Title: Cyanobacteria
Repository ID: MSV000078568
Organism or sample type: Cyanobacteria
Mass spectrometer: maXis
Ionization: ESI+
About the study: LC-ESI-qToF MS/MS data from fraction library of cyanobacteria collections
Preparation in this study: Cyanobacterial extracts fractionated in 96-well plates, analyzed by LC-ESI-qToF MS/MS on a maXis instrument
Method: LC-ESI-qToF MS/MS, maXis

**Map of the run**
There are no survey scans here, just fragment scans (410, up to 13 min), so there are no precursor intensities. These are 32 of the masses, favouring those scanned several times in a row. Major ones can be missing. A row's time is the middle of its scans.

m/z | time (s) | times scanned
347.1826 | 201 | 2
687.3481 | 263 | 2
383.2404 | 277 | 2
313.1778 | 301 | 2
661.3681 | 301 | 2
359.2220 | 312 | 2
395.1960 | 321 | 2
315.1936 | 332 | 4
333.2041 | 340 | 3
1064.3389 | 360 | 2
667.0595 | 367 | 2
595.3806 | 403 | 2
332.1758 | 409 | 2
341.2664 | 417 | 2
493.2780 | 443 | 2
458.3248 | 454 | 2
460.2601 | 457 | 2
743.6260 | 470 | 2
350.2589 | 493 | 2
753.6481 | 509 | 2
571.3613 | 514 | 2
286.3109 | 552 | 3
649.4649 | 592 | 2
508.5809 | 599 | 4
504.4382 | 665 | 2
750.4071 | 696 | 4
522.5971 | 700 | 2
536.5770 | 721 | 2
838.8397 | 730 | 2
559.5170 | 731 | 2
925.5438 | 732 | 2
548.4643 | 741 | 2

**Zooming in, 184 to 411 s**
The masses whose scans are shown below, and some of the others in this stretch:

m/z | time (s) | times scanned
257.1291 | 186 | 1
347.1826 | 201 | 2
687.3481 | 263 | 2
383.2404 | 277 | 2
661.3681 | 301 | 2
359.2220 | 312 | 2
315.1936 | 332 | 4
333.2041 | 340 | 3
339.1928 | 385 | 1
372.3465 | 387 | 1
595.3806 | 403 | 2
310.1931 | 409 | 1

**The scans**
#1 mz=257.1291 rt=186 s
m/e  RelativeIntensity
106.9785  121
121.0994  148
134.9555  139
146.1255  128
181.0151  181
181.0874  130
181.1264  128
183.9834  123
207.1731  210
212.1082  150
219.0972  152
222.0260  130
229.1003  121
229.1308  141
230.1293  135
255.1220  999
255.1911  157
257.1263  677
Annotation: Ion formula probably C15H17N2O2+. A better scan would help confirm this. Much of the strong signal is not assigned to this ion.

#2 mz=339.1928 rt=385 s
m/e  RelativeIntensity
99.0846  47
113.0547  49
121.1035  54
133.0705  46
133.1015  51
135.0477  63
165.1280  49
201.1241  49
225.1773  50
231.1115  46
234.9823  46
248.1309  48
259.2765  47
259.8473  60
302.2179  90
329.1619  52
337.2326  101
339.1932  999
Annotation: The ion is C20H28NaO3+. Another ion of the same compound would help confirm this.

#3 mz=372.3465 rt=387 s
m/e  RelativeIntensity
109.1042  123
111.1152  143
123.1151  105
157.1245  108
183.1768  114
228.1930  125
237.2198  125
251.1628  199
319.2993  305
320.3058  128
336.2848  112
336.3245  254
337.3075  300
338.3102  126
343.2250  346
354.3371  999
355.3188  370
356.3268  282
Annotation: Ion formula probably C22H46NO3+.
Assigned peaks:
355.3188 C22H43O3+
354.3371 C22H44NO2+
337.3075 C22H41O2+
336.3245 C22H42NO+
319.2993 C22H39O+
228.1930 C13H26NO2+
123.1151 C9H15+
111.1152 C8H15+

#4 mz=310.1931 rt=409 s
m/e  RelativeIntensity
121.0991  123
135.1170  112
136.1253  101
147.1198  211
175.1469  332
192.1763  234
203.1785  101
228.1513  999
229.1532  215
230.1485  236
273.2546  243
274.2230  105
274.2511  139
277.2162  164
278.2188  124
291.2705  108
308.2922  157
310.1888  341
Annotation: Likely Janthielamide, CC(C)=CC(=O)NCCC(C)C=CCC(C)C=CC=CCl or a close isomer (C18H28ClNO, [M+H]+).
Assigned peaks:
228.1513 C13H23ClN+
203.1785 C15H23+
192.1763 C13H22N+
175.1469 C13H19+
135.1170 C10H15+

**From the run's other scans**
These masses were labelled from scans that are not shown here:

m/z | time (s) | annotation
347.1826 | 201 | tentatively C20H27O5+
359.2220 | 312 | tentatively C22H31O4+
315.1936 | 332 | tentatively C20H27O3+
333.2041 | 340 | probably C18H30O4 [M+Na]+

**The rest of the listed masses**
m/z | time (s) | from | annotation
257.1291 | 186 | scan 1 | tentatively C15H17N2O2+ (the spectrum may be mixed)
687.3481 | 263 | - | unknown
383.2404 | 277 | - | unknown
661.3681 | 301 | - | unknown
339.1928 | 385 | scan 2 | probably C20H28NaO3+
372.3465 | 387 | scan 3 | tentatively C22H46NO3+
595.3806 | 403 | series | probably an ethoxylated polymer, in a series with steps of C2H4O
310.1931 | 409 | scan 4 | likely Janthielamide or an isomer, C18H28ClNO [M+H]+